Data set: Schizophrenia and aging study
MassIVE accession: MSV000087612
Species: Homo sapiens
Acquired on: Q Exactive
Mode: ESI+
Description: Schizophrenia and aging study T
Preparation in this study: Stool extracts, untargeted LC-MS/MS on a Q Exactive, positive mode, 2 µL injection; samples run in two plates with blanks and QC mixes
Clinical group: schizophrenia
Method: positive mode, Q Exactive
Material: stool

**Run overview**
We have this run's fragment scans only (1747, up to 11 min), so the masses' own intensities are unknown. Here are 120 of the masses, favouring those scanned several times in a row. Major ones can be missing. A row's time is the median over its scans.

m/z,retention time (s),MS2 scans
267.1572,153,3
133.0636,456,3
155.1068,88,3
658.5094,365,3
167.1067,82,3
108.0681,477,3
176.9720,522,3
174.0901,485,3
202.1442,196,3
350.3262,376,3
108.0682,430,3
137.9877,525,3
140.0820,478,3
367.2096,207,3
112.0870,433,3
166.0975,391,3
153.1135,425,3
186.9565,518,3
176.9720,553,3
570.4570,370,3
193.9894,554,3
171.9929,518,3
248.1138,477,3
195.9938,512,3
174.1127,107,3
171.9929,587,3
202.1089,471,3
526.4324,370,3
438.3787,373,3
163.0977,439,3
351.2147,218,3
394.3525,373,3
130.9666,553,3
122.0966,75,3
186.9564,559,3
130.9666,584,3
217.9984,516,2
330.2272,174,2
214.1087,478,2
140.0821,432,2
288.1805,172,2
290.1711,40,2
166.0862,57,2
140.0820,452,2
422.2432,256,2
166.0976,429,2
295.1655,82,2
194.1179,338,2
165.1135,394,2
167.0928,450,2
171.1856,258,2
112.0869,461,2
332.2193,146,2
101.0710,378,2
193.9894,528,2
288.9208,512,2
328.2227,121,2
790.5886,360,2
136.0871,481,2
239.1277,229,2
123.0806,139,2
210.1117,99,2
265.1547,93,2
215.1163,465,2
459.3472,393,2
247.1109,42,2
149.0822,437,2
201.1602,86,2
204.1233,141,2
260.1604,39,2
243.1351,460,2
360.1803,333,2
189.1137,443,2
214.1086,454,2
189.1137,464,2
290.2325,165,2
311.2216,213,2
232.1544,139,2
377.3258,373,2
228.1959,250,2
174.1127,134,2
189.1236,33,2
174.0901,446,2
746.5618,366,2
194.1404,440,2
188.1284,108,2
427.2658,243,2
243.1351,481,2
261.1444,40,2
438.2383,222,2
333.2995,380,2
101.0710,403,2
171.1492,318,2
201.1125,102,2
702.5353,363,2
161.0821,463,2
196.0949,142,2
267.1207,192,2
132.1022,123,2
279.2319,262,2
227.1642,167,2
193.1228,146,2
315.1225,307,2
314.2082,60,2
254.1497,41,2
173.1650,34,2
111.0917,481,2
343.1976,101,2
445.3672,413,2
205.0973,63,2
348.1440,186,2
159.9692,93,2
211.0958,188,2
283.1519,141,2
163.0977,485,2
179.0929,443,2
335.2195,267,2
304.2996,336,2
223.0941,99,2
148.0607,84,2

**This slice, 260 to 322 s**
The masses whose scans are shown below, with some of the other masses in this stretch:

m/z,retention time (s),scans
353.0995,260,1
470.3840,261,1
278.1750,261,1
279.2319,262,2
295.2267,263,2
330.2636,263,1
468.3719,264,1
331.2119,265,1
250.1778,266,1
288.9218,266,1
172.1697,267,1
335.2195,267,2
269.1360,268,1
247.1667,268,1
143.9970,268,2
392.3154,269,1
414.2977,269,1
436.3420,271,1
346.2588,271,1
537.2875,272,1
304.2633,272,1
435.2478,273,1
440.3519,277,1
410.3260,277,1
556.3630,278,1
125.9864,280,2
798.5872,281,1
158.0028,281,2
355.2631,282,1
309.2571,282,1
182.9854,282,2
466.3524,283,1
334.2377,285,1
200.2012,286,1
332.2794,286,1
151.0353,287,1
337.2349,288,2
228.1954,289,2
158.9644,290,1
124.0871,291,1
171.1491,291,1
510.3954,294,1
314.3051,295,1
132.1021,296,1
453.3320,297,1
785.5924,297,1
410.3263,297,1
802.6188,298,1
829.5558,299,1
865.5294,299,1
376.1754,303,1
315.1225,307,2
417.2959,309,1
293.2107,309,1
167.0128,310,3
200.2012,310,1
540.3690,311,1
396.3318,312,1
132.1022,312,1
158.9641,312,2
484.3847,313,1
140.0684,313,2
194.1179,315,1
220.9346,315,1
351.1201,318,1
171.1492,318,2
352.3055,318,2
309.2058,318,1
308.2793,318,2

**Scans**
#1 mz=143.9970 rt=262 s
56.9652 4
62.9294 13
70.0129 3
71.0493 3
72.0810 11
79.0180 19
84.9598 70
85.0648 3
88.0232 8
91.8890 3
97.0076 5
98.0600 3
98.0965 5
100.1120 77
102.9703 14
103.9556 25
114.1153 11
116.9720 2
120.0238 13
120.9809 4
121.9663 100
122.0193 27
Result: Low-mass fragments fit 79.0180 C5H3O+.

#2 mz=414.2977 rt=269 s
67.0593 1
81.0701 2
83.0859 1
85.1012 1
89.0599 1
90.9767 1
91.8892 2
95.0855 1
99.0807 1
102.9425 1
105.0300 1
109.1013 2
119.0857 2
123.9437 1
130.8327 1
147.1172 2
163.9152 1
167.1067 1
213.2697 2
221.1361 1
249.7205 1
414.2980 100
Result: Ion formula probably C24H41NNaO3+. This ion alone may not settle the call.

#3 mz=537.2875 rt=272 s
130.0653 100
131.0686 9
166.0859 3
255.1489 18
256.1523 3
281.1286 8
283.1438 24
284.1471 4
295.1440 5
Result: Low-mass fragments fit 130.0653 C9H8N+. Possible markers: 130.0653 (indole methylene).

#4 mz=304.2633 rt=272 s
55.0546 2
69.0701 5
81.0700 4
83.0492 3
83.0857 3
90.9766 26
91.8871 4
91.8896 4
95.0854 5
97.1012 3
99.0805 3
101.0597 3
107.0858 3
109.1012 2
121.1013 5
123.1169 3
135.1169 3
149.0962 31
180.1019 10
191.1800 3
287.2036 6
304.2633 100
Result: Assigned ions: 149.0962 C10H13O+, 121.1013 C9H13+, 95.0854 C7H11+, 83.0857 C6H11+, 81.0700 C6H9+, 69.0701 C5H9+. Ion formula C20H34NO+; adduct and structure open.

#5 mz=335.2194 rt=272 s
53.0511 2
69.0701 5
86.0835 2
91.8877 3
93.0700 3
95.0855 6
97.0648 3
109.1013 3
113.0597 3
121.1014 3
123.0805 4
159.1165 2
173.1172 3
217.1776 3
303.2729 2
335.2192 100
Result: Ion C18H32NaO4+, likely [M+Na]+ of C18H32O4; structure open. This ion alone may not settle the call.

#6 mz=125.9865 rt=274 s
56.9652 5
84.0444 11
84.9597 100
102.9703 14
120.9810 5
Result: Probably not a sample metabolite as such: calcium adduct ion, CaC3H4NO2+.

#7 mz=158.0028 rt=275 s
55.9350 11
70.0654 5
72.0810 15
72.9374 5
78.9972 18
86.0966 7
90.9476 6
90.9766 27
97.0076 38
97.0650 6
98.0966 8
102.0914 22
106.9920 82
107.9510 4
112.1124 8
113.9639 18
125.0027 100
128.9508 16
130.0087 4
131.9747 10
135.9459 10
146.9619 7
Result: Unknown.

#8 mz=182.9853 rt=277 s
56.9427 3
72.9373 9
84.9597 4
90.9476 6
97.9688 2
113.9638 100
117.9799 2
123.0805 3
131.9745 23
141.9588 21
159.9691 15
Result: Likely inorganic or metal-containing ion.

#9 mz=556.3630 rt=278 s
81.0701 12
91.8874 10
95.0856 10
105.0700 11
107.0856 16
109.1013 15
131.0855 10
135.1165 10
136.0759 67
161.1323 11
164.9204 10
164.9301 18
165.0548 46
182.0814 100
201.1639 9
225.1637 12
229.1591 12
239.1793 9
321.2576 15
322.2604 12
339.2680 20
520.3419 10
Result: Assigned product ions: 182.0814 C9H12NO3+, 165.0548 C9H9O3+, 136.0759 C8H10NO+. [M+H]+ of C33H49NO6: Tyr-DCA, CC(CCC(=O)NC(Cc1ccc(O)cc1)C(=O)O)C1CCC2C3CCC4CC(O)CCC4(C)C3CC(O)C12C, or an isomer much like it.
Possible structures for C33H49NO6 [M+H]+ (probability):
  Tyr-DCA, CC(CCC(=O)NC(Cc1ccc(O)cc1)C(=O)O)C1CCC2C3CCC4CC(O)CCC4(C)C3CC(O)C12C (0.42)
  Tyr-CDCA, CC(CCC(=O)NC(Cc1ccc(O)cc1)C(=O)O)C1CCC2C3C(O)CC4CC(O)CCC4(C)C3CCC12C (0.08)
  something else (0.50)

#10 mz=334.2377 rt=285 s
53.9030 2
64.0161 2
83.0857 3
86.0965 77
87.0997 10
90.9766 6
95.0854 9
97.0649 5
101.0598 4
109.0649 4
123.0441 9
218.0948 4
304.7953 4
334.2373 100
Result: Ion C20H32NO3+, likely [M+H]+ of C20H31NO3; structure open.
Possible structures for C20H31NO3 [M+H]+ (probability):
  O=C(CCCCCCCCc1ccc(O)c(O)c1)N1CCCCC1 (in silico) (0.22)
  something else (0.78)

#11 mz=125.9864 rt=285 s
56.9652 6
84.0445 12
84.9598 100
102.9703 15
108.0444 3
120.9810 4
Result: Probably not a sample metabolite as such: calcium adduct ion, CaC3H4NO2+.

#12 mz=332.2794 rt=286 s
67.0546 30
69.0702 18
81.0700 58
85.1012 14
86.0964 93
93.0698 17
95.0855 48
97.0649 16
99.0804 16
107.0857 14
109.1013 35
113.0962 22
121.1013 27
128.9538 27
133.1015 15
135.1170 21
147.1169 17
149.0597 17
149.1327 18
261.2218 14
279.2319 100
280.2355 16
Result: Ion formula C18H38NO4+; adduct and structure open.

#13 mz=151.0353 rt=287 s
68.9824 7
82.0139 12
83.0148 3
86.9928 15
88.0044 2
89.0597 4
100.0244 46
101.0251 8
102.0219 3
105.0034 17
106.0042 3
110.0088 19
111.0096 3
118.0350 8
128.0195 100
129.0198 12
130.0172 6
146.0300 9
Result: Probably not a sample metabolite as such: magnesium adduct ion, MgC5H7N2O2+.

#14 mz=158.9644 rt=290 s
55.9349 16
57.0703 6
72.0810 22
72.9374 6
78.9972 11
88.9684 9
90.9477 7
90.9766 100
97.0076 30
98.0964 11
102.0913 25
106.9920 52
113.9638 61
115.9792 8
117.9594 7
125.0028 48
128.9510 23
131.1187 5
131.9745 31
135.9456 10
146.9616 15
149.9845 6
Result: Likely salt cluster ion. This scan alone may not settle the call.

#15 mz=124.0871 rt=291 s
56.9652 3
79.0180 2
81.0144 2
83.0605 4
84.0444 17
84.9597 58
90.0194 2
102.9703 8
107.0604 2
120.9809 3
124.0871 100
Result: Ion formula probably C6H10N3+. The call may need more than this one scan.

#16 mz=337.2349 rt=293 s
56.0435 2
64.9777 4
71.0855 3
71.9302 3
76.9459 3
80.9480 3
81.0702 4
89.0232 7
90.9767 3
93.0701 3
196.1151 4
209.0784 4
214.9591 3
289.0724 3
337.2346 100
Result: Ion formula probably C18H34NaO4+. This scan alone may not settle the call.

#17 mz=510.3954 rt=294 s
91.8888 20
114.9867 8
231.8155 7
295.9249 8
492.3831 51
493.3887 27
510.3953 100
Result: Ion formula probably C33H52NO3+.

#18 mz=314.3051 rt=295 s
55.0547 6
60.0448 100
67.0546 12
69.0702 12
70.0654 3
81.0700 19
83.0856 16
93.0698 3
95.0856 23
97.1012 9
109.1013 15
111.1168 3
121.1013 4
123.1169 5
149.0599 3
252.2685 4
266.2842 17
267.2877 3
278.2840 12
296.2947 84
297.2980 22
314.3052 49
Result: Ion C19H40NO2+, likely [M+H]+ of C19H39NO2; structure open.

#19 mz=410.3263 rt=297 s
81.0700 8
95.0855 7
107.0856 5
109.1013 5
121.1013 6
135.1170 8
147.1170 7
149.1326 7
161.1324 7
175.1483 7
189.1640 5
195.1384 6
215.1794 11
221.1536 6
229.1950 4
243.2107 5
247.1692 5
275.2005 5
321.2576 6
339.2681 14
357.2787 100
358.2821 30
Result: Peaks explained: 357.2787 C24H37O2+, 339.2681 C24H35O+, 215.1794 C16H23+, 135.1170 C10H15+. C24H40O4, seen as [M+NH4]+. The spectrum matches Deoxycholic acid, CC(CCC(=O)O)C1CCC2C3CCC4CC(O)CCC4(C)C3CC(O)C12C (MSI level 2). Ambiguous: ChenoDeoxyCholic acid (CC(CCC(=O)O)C1CCC2C3C(O)CC4CC(O)CCC4(C)C3CCC12C) fits too.

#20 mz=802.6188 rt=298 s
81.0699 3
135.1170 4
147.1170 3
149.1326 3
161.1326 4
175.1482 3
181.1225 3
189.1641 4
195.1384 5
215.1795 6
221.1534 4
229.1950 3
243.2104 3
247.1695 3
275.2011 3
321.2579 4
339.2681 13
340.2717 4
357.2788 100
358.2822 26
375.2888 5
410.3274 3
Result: Elutes with scan 19, and together they fit one molecule, C24H40O4, as [M+NH4]+ there and [2M+NH4]+ here. That would make the ion C48H84NO8+.

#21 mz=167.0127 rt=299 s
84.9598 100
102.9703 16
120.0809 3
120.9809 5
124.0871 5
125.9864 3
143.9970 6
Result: Likely inorganic or metal-containing ion.

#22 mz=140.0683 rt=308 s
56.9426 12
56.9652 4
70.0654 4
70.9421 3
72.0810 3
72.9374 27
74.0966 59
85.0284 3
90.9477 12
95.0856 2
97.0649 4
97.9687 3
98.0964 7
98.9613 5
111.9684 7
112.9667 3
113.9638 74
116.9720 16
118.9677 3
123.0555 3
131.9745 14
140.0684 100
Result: Low-mass fragments fit 70.0654 C4H8N+.

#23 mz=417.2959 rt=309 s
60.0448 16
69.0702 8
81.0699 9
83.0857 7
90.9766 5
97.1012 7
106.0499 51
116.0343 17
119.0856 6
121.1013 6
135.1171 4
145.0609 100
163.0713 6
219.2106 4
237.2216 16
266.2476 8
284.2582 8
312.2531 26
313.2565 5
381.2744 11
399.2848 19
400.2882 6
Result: Fragments: 145.0609 C5H9N2O3+, 106.0499 C3H8NO3+. Ion C21H41N2O6+, likely [M+H]+ of C21H40N2O6; structure open.
Possible structures for C21H40N2O6 [M+H]+ (probability):
  CCCCCCCCCCCCCC(O)CC(=O)NCC(=O)NC(CO)C(=O)O (in silico) (0.15)
  CC(C)CCCCCCCCCCC(O)CC(=O)NCC(=O)NC(CO)C(=O)O (in silico) (0.06)
  something else (0.79)

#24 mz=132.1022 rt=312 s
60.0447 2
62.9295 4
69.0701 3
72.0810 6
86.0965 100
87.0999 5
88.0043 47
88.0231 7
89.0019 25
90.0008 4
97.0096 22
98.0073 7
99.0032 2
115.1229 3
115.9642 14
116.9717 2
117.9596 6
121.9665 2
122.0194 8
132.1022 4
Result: Ion C6H14NO2+, likely [M+H]+ of C6H13NO2; structure open. Much of the strong signal is not assigned to this ion.

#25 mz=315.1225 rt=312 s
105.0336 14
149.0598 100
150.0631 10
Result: Fragment formulas: 149.0598 C9H9O2+, 105.0336 C7H5O+. Likely Diethylene glycol dibenzoate, O=C(OCCOCCOC(=O)c1ccccc1)c1ccccc1 (C18H18O5, [M+H]+).
Possible structures for C18H18O5 [M+H]+ (probability):
  Diethylene glycol dibenzoate, O=C(OCCOCCOC(=O)c1ccccc1)c1ccccc1 (0.84)
  something else (0.16)

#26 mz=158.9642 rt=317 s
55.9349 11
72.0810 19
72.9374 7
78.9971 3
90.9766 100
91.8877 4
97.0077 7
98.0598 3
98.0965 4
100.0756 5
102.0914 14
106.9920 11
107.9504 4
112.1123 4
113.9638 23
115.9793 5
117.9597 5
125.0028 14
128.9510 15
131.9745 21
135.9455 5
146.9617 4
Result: Likely salt cluster ion. This scan alone may not settle the call.

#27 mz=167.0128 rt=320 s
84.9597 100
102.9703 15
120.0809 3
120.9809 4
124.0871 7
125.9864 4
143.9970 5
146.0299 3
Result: Probably not a sample metabolite as such: calcium adduct ion, CaC5H7N2O2+.

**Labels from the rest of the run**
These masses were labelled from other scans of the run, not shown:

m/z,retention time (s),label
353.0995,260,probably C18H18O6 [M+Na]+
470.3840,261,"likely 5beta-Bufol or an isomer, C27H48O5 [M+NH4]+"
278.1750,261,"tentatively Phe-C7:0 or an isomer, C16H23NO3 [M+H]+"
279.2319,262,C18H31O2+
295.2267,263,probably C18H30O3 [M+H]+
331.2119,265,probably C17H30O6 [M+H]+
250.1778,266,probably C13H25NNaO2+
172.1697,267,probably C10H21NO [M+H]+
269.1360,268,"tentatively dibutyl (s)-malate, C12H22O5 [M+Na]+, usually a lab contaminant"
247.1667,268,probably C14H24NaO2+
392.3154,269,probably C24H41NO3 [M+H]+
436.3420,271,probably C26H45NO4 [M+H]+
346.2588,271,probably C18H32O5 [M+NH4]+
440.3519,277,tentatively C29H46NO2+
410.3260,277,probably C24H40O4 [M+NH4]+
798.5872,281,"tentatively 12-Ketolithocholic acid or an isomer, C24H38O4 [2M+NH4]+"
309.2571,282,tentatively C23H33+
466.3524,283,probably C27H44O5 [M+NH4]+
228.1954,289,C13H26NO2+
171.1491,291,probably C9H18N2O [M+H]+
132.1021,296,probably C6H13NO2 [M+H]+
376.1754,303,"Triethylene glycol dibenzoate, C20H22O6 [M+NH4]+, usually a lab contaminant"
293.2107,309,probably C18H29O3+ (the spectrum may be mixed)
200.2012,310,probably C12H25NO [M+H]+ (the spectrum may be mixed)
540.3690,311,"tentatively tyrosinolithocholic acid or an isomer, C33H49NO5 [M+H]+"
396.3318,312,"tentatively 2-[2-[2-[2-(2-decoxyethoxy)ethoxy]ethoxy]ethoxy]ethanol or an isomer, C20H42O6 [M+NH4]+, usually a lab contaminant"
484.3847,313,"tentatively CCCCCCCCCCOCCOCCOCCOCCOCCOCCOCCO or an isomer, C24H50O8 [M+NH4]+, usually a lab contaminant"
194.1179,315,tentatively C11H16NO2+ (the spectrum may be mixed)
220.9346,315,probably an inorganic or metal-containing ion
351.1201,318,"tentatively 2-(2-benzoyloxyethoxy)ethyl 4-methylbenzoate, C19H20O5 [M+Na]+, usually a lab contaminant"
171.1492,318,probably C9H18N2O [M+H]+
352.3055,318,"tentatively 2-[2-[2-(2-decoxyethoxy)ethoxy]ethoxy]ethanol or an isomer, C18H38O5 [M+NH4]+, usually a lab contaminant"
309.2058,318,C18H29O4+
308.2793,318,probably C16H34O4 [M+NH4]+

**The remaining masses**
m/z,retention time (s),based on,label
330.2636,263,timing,probably [M+NH4]+ of the molecule that gives 335.2195 (C18H32O4)
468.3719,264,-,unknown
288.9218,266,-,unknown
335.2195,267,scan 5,probably C18H32O4 [M+Na]+
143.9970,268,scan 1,unknown
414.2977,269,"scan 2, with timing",probably [M+Na]+ of the molecule that gives 392.3154 (C24H41NO3)
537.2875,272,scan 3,unknown
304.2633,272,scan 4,C20H34NO+
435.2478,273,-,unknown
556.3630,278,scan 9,"Tyr-DCA or an isomer, C33H49NO6 [M+H]+"
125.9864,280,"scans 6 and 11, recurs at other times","probably a calcium adduct ion (perhaps background, or a peak's tail)"
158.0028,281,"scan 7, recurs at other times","unknown (perhaps background, or a peak's tail)"
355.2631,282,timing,probably [M+H-2H2O]+ of the molecule that gives 798.5872 (tentatively 12-Ketolithocholic acid or an isomer)
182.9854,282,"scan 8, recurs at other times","probably an inorganic or metal-containing ion (perhaps background, or a peak's tail)"
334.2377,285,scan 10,probably C20H31NO3 [M+H]+
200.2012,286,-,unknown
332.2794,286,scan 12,C18H38NO4+
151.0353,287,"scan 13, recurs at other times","probably a magnesium adduct ion (perhaps background, or a peak's tail)"
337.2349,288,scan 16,tentatively C18H34NaO4+
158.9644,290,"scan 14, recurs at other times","probably a salt cluster ion (perhaps background, or a peak's tail)"
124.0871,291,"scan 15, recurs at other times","tentatively C6H10N3+ (perhaps background, or a peak's tail)"
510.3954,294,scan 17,tentatively C33H52NO3+
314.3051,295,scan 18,probably C19H39NO2 [M+H]+
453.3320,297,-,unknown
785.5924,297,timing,probably [2M+H]+ of the molecule that gives 410.3263 (putatively Deoxycholic acid or an isomer)
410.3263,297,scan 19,"putatively Deoxycholic acid or an isomer, C24H40O4 [M+NH4]+"
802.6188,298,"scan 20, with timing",probably [2M+NH4]+ of the molecule that gives 410.3263 (putatively Deoxycholic acid or an isomer)
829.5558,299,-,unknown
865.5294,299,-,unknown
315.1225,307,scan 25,"likely Diethylene glycol dibenzoate, C18H18O5 [M+H]+, usually a lab contaminant"
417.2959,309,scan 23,probably C21H40N2O6 [M+H]+
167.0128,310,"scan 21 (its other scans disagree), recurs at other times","probably an inorganic or metal-containing ion (perhaps background, or a peak's tail)"
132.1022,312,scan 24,probably C6H13NO2 [M+H]+ (the spectrum may be mixed)
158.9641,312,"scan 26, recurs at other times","probably a salt cluster ion (perhaps background, or a peak's tail)"
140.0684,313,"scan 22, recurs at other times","unknown (perhaps background, or a peak's tail)"

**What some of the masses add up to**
- At 267 s, 2 masses probably come from one molecule, C18H32O4: 335.2195 [M+Na]+ and 330.2636 [M+NH4]+.
- At 269 s, 2 masses probably come from one molecule, C24H41NO3: 392.3154 [M+H]+ and 414.2977 [M+Na]+.
- At 281 s, 2 masses probably come from one molecule, tentatively 12-Ketolithocholic acid or an isomer (C24H38O4): 798.5872 [2M+NH4]+ and 355.2631 [M+H-2H2O]+.
- At 297 s, 3 masses probably come from one molecule, putatively Deoxycholic acid or an isomer (C24H40O4): 410.3263 [M+NH4]+, 785.5924 [2M+H]+ and 802.6188 [2M+NH4]+.